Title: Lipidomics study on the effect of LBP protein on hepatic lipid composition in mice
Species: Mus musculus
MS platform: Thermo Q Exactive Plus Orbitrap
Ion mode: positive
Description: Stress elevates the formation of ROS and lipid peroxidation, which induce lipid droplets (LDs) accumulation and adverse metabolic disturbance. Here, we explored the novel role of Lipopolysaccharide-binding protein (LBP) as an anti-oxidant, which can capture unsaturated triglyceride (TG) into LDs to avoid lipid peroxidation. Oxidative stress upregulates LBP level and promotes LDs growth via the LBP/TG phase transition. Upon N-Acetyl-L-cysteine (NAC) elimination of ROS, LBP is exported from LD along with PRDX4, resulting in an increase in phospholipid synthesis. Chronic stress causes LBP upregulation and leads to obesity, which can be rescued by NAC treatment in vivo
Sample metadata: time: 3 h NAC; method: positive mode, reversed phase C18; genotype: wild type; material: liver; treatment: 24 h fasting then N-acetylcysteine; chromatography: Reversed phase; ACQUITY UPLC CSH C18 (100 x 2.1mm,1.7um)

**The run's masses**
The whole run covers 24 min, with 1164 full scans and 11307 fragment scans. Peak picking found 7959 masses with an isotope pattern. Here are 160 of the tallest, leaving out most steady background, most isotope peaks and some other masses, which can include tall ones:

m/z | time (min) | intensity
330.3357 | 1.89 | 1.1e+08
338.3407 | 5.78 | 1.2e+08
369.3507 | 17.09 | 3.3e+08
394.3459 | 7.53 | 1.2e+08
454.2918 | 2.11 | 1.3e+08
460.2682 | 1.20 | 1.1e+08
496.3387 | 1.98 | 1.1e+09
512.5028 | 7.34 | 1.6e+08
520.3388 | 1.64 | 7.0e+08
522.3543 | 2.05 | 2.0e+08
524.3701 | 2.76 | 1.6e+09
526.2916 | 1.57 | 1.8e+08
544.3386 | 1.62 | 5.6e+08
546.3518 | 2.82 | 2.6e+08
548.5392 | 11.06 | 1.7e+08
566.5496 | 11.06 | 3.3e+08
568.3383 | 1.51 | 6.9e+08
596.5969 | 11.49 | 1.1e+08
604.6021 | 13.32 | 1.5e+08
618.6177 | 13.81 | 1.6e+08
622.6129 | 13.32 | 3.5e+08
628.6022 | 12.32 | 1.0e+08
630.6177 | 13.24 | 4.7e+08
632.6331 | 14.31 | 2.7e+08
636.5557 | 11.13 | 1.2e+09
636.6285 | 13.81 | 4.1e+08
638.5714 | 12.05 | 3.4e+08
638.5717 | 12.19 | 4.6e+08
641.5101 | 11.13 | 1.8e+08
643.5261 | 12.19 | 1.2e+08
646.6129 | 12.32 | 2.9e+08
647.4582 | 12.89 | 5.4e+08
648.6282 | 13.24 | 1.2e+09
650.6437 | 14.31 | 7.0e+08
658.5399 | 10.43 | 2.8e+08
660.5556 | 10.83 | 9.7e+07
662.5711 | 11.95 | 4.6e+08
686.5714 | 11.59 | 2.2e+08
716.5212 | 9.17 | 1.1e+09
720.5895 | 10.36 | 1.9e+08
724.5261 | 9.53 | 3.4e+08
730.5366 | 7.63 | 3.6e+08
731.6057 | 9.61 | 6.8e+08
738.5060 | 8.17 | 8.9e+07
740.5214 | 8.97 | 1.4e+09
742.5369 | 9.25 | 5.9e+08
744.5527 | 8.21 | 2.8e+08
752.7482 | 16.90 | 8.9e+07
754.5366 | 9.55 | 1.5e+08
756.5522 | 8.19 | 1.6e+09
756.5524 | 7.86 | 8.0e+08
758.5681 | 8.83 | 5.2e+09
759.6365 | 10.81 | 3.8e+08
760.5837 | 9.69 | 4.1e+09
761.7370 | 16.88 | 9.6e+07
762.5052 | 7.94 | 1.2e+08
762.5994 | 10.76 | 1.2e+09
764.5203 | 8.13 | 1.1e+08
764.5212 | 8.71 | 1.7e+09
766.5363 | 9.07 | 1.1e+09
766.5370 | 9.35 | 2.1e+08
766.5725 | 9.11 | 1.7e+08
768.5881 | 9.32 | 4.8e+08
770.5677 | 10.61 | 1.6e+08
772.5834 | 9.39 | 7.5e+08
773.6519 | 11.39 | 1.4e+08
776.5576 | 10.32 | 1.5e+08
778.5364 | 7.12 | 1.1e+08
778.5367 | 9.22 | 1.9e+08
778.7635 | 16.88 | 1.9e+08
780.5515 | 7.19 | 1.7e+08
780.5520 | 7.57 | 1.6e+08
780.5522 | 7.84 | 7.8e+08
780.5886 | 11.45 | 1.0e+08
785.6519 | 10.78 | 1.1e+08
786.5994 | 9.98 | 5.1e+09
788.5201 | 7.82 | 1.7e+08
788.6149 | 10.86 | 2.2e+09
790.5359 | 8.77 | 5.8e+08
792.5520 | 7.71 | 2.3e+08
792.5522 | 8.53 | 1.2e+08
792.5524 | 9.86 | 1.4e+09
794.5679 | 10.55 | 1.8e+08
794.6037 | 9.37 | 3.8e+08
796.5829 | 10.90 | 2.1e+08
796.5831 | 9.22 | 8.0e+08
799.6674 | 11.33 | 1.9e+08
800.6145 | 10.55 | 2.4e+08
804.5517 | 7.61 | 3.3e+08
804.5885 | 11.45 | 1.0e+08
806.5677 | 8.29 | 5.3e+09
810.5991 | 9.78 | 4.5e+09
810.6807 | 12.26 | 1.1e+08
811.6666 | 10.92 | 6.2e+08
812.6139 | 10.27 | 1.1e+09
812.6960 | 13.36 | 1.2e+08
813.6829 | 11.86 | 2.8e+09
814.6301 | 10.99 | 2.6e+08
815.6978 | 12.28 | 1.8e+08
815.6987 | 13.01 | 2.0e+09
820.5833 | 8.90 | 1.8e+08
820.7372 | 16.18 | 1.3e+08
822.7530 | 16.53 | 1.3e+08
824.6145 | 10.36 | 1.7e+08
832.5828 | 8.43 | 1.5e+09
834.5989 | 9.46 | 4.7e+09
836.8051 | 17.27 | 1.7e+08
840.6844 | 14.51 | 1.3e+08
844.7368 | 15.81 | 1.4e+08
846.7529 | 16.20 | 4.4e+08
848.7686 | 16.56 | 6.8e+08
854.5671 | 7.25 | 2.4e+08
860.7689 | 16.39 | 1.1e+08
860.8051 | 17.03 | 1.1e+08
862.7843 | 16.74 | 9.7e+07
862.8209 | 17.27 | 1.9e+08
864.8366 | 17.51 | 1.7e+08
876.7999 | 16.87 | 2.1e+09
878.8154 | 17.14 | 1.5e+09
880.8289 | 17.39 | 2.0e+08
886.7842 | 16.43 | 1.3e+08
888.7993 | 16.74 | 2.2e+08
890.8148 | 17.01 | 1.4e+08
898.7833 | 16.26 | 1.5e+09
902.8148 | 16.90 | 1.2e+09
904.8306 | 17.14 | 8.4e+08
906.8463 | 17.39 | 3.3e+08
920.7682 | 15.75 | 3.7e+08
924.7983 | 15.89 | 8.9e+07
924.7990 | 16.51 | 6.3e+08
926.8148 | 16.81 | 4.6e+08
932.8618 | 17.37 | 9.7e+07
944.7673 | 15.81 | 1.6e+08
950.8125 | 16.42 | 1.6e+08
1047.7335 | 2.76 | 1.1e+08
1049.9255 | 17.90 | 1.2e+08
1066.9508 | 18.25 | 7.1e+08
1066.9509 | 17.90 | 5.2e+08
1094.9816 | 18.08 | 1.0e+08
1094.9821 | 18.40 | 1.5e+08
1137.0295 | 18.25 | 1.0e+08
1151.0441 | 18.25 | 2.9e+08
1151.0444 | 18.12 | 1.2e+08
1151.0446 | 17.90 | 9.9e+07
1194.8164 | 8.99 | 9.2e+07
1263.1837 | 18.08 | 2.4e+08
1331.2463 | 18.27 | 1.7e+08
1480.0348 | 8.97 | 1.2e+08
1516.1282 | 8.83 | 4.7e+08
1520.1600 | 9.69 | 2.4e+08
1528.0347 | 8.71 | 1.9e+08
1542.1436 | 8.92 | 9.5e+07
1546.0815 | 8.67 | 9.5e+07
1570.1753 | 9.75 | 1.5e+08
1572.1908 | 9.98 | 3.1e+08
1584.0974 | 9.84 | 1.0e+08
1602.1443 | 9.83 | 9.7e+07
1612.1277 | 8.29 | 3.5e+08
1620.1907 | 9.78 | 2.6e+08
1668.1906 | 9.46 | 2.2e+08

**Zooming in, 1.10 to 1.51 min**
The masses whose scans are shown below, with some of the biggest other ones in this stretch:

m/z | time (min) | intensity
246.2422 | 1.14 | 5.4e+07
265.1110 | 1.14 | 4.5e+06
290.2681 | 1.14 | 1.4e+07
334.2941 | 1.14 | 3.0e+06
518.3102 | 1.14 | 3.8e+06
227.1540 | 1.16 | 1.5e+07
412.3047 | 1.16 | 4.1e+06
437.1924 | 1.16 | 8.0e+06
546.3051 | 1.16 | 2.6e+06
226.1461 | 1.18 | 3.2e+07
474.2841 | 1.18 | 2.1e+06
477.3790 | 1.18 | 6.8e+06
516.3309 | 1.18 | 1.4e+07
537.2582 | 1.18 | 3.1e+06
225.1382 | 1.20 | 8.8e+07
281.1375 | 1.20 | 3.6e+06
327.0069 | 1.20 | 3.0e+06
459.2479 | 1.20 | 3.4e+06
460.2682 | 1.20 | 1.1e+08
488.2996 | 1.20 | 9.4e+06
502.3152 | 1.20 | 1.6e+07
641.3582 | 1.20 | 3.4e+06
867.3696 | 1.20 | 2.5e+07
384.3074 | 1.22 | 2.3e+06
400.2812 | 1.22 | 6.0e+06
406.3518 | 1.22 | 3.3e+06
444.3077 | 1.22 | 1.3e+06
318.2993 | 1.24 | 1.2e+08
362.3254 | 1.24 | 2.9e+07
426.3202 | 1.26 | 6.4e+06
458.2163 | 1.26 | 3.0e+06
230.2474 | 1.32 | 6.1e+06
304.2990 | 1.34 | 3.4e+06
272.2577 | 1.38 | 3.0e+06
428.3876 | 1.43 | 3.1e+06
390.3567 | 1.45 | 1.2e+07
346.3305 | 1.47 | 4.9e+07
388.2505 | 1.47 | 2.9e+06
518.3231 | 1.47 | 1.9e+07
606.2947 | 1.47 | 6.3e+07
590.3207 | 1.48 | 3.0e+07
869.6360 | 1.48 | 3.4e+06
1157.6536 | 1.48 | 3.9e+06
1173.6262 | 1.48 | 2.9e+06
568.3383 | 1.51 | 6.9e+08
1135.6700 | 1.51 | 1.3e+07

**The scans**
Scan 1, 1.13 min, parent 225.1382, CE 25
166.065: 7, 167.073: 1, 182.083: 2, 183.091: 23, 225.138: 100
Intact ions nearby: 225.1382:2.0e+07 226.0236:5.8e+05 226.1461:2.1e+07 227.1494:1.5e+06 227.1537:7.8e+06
C15H17N2+; most likely C15H16N2 as [M+H]+. No structure assigned.
Fragment ions: m/z 225.138 C15H17N2+ precursor; m/z 183.091 C12H11N2+ (C3H6 lost); m/z 166.065 C12H8N+ (C3H9N lost)

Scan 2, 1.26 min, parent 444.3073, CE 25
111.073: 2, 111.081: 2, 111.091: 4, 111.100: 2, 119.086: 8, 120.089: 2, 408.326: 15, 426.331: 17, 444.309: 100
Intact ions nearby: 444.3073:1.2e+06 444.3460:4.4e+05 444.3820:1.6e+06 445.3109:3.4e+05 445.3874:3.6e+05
Tentative composition C22H47KNO5+. This ion alone may not settle the call. The spectrum may be mixed.

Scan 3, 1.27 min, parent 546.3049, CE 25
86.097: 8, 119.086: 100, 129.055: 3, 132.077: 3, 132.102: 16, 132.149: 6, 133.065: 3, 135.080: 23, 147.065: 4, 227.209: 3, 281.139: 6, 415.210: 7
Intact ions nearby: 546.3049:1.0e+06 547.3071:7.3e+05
Fragments with one fitting formula: 132.149 C6H18N3+, 119.086 C9H11+, 86.097 C5H12N+.

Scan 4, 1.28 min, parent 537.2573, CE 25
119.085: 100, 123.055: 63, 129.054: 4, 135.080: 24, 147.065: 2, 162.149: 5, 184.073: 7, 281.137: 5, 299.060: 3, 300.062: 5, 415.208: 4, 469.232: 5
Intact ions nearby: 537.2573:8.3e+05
Fragments with one fitting formula: 162.149 C8H20NO2+, 119.085 C9H11+.

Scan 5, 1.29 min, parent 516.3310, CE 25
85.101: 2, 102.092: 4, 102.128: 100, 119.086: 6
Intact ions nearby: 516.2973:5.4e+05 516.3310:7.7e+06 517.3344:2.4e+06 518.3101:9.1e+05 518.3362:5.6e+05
Candidate ion formulas, none certain: C30H46NO6+, score 0.86. If C30H46NO6+: peaks explained: 119.086 C9H11+, 102.128 C6H16N+, 102.092 C5H12NO+.

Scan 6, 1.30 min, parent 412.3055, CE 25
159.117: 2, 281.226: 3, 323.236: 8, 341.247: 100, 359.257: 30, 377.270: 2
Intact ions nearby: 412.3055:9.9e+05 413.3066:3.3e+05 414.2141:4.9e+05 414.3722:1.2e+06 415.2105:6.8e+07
Tentatively Norcholic acid, CC(CC(=O)O)C1CCC2C3C(O)CC4CC(O)CCC4(C)C3CC(O)C12C (C23H38O5, [M+NH4]+). Likely class: Steroids and steroid derivatives.
Chance of each structure for C23H38O5 [M+NH4]+: Norcholic acid, CC(CC(=O)O)C1CCC2C3C(O)CC4CC(O)CCC4(C)C3CC(O)C12C (0.62); Noravicholic acid, CC(CC(=O)O)C1C(O)CC2C3C(O)CC4CC(O)CCC4(C)C3CCC21C (0.08); CC(CCC(=O)O)C1CCC2C1C(O)CC1C2C(O)CC2CC(O)CCC21C (0.05); CC12CCC(O)CC1CC(O)C1C2CC(O)C2(C)C(CCCC(=O)O)CCC12 (0.03); CC(CCC(=O)O)C1CCC2C3C(O)CC4CC(O)CCC4C3CC(O)C12C (0.03); something else (0.19)
Fragment ions: m/z 359.257 C23H35O3+ (2 H2O + NH3 lost); m/z 341.247 C23H33O2+; m/z 323.236 C23H31O+

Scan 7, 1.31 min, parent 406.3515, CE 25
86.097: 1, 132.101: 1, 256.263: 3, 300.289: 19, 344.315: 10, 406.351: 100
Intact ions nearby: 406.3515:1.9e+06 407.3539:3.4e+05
Tentative composition C22H48NO5+. This scan alone may not settle the call.

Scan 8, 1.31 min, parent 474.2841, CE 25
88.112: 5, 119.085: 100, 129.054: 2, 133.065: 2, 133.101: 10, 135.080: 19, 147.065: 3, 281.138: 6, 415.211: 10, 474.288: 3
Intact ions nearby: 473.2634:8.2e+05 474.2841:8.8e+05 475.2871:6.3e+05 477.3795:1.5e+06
Neutral losses: C3H9N to 415.211. Fragments with one fitting formula: 133.101 C10H13+, 119.085 C9H11+, 88.112 C5H14N+.

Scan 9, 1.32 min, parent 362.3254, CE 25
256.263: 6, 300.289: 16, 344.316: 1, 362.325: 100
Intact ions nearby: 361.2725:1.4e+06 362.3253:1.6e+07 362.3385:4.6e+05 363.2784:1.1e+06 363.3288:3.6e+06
Tentative composition C20H44NO4+. This scan alone may not settle the call.

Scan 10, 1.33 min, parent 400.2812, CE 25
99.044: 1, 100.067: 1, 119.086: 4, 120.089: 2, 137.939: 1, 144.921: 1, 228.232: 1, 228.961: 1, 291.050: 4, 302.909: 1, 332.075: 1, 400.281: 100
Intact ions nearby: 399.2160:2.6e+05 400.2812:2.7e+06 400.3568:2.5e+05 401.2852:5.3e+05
Appears at about the same time as scan 9, and the two masses fit one molecule, C20H43NO4, as [M+H]+ there and [M+K]+ here. The ion is then C20H43KNO4+.

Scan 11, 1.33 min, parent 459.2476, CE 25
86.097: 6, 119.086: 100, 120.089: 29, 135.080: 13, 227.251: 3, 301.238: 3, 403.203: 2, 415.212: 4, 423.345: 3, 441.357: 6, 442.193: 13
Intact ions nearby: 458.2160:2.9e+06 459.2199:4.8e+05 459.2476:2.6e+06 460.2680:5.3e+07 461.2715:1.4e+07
Fragments with one fitting formula: 119.086 C9H11+, 86.097 C5H12N+.

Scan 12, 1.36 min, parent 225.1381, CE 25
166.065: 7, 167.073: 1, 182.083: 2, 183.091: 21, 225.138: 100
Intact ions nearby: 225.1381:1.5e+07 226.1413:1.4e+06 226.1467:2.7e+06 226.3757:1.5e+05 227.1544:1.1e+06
C15H17N2+; most likely C15H16N2 as [M+H]+. No structure assigned.
Fragment ions: m/z 225.138 C15H17N2+ precursor; m/z 183.091 C12H11N2+ (C3H6 lost); m/z 166.065 C12H8N+ (C3H9N lost)

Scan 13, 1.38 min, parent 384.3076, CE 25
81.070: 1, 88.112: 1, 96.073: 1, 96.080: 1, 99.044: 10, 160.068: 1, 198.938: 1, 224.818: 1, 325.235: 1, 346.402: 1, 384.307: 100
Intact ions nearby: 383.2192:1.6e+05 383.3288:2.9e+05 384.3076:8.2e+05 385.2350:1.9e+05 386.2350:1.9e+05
Appears at about the same time as scan 9, and together they fit one molecule, C20H43NO4, as [M+H]+ there and [M+Na]+ here. Going by this scan only: Neutral losses: C3H9N to 325.235. Fragments with one fitting formula: 99.044 C5H7O2+, 88.112 C5H14N+, 81.070 C6H9+.

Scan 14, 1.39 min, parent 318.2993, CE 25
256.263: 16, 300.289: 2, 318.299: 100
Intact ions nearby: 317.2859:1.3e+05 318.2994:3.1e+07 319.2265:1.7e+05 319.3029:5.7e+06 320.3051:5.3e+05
Ion formula C18H40NO3+; adduct and structure open. Likely class: Organonitrogen compounds.
Fragment ions: m/z 318.299 C18H40NO3+ precursor; m/z 256.263 C16H34NO+ (C2H6O2 lost)

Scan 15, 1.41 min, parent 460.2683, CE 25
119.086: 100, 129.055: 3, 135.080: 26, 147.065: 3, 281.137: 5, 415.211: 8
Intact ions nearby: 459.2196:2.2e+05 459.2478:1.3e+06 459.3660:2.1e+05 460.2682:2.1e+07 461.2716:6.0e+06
Candidate ion formulas, none certain: C26H38NO6+, score 0.86. If C26H38NO6+: fragment formulas: 415.211 C24H31O6+, 135.080 C9H11O+, 119.086 C9H11+.

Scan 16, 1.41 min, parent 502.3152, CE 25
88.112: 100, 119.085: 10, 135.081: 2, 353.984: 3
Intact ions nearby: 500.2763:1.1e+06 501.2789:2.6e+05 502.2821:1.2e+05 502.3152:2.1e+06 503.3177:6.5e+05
Fragments with one fitting formula: 119.085 C9H11+, 88.112 C5H14N+. Candidate ion formulas, none certain: C29H44NO6+, score 0.88.

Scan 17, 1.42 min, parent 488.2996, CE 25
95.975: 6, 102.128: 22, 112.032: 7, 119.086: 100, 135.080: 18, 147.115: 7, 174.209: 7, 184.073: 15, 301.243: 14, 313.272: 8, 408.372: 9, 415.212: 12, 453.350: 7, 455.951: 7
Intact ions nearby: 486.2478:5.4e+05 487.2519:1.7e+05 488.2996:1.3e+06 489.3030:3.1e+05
Ion formula C28H42NO6+; adduct and structure open. This scan alone may not settle the call.
Fragment ions: m/z 415.212 C24H31O6+ (C4H11N lost); m/z 135.080 C9H11O+; m/z 119.086 C9H11+; m/z 102.128 C6H16N+

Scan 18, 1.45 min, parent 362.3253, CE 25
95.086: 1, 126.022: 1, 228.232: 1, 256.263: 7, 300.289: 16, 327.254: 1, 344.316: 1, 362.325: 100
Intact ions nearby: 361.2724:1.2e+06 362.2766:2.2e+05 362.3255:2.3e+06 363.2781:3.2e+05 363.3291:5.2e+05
C20H44NO4+; most likely C20H43NO4 as [M+H]+. No structure assigned. Likely class: Organonitrogen compounds.
Chance of each structure for C20H43NO4 [M+H]+: CCCCCCCCCCCCN(CCOCCO)CCOCCO (0.36); something else (0.64)
Fragment ions: m/z 362.325 C20H44NO4+ precursor; m/z 344.316 C20H42NO3+ (H2O lost); m/z 300.289 C18H38NO2+ (C2H6O2 lost); m/z 256.263 C16H34NO+

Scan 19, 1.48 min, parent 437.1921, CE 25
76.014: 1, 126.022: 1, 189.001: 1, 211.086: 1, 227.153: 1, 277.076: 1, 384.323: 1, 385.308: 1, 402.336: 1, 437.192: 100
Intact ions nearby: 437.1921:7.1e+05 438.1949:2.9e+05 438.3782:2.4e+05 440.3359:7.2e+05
Tentative composition C24H30NaO6+. This ion alone may not settle the call.

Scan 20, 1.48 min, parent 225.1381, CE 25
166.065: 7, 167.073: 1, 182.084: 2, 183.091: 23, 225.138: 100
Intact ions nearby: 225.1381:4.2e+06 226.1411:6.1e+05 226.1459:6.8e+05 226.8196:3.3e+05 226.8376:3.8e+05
C15H17N2+; most likely C15H16N2 as [M+H]+. No structure assigned.
Fragment ions: m/z 225.138 C15H17N2+ precursor; m/z 183.091 C12H11N2+ (C3H6 lost); m/z 166.065 C12H8N+ (C3H9N lost)

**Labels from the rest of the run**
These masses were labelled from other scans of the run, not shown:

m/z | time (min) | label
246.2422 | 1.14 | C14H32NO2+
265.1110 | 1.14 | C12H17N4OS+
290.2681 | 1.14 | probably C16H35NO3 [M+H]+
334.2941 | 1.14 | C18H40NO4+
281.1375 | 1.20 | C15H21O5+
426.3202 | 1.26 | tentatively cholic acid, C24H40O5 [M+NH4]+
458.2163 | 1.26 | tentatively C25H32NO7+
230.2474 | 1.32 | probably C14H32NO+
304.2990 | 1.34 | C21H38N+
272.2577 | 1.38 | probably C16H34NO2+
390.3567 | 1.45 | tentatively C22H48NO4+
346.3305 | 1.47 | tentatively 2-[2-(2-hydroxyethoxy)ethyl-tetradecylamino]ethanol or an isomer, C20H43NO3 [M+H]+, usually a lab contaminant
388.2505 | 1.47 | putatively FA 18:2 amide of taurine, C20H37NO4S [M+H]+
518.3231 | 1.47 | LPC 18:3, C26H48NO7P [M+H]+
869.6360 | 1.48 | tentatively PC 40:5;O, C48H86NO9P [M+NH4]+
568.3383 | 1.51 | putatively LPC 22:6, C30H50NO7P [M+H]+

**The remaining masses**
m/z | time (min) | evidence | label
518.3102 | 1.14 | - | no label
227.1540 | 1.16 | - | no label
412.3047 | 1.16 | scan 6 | tentatively Norcholic acid, C23H38O5 [M+NH4]+
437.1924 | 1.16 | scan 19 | tentatively C24H30NaO6+
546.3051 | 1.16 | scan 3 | no label
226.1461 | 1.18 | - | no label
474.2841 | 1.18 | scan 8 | no label
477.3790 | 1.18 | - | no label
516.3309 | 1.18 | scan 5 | no label
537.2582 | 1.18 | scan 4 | no label
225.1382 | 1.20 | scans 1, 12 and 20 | probably C15H16N2 [M+H]+
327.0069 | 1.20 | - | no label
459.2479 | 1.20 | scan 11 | no label
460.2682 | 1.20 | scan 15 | no label
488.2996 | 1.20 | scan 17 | probably C28H42NO6+
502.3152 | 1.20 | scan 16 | no label
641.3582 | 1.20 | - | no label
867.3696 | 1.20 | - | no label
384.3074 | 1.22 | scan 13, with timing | probably [M+Na]+ of the molecule that gives 362.3254 (C20H43NO4)
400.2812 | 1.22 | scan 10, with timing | probably [M+K]+ of the molecule that gives 362.3254 (C20H43NO4)
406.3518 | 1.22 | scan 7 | tentatively C22H48NO5+
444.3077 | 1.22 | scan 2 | tentatively C22H47KNO5+ (the spectrum may be mixed)
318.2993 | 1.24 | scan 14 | C18H40NO3+
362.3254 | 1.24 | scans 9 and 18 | probably C20H43NO4 [M+H]+
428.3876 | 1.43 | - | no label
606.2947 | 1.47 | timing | probably [M+K]+ of the molecule that gives 568.3383 (putatively LPC 22:6)
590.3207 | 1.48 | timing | probably [M+Na]+ of the molecule that gives 568.3383 (putatively LPC 22:6)
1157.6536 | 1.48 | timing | probably [2M+Na]+ of the molecule that gives 568.3383 (putatively LPC 22:6)
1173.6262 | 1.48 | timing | probably [2M+K]+ of the molecule that gives 568.3383 (putatively LPC 22:6)
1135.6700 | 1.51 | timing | probably [2M+H]+ of the molecule that gives 568.3383 (putatively LPC 22:6)

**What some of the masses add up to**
- At 1.24 min, 3 masses probably come from one molecule, C20H43NO4: 362.3254 [M+H]+, 384.3074 [M+Na]+ and 400.2812 [M+K]+.
- At 1.51 min, 6 masses probably come from one molecule, putatively LPC 22:6 (C30H50NO7P): 568.3383 [M+H]+, 590.3207 [M+Na]+, 606.2947 [M+K]+, 1135.6700 [2M+H]+, 1157.6536 [2M+Na]+ and 1173.6262 [2M+K]+.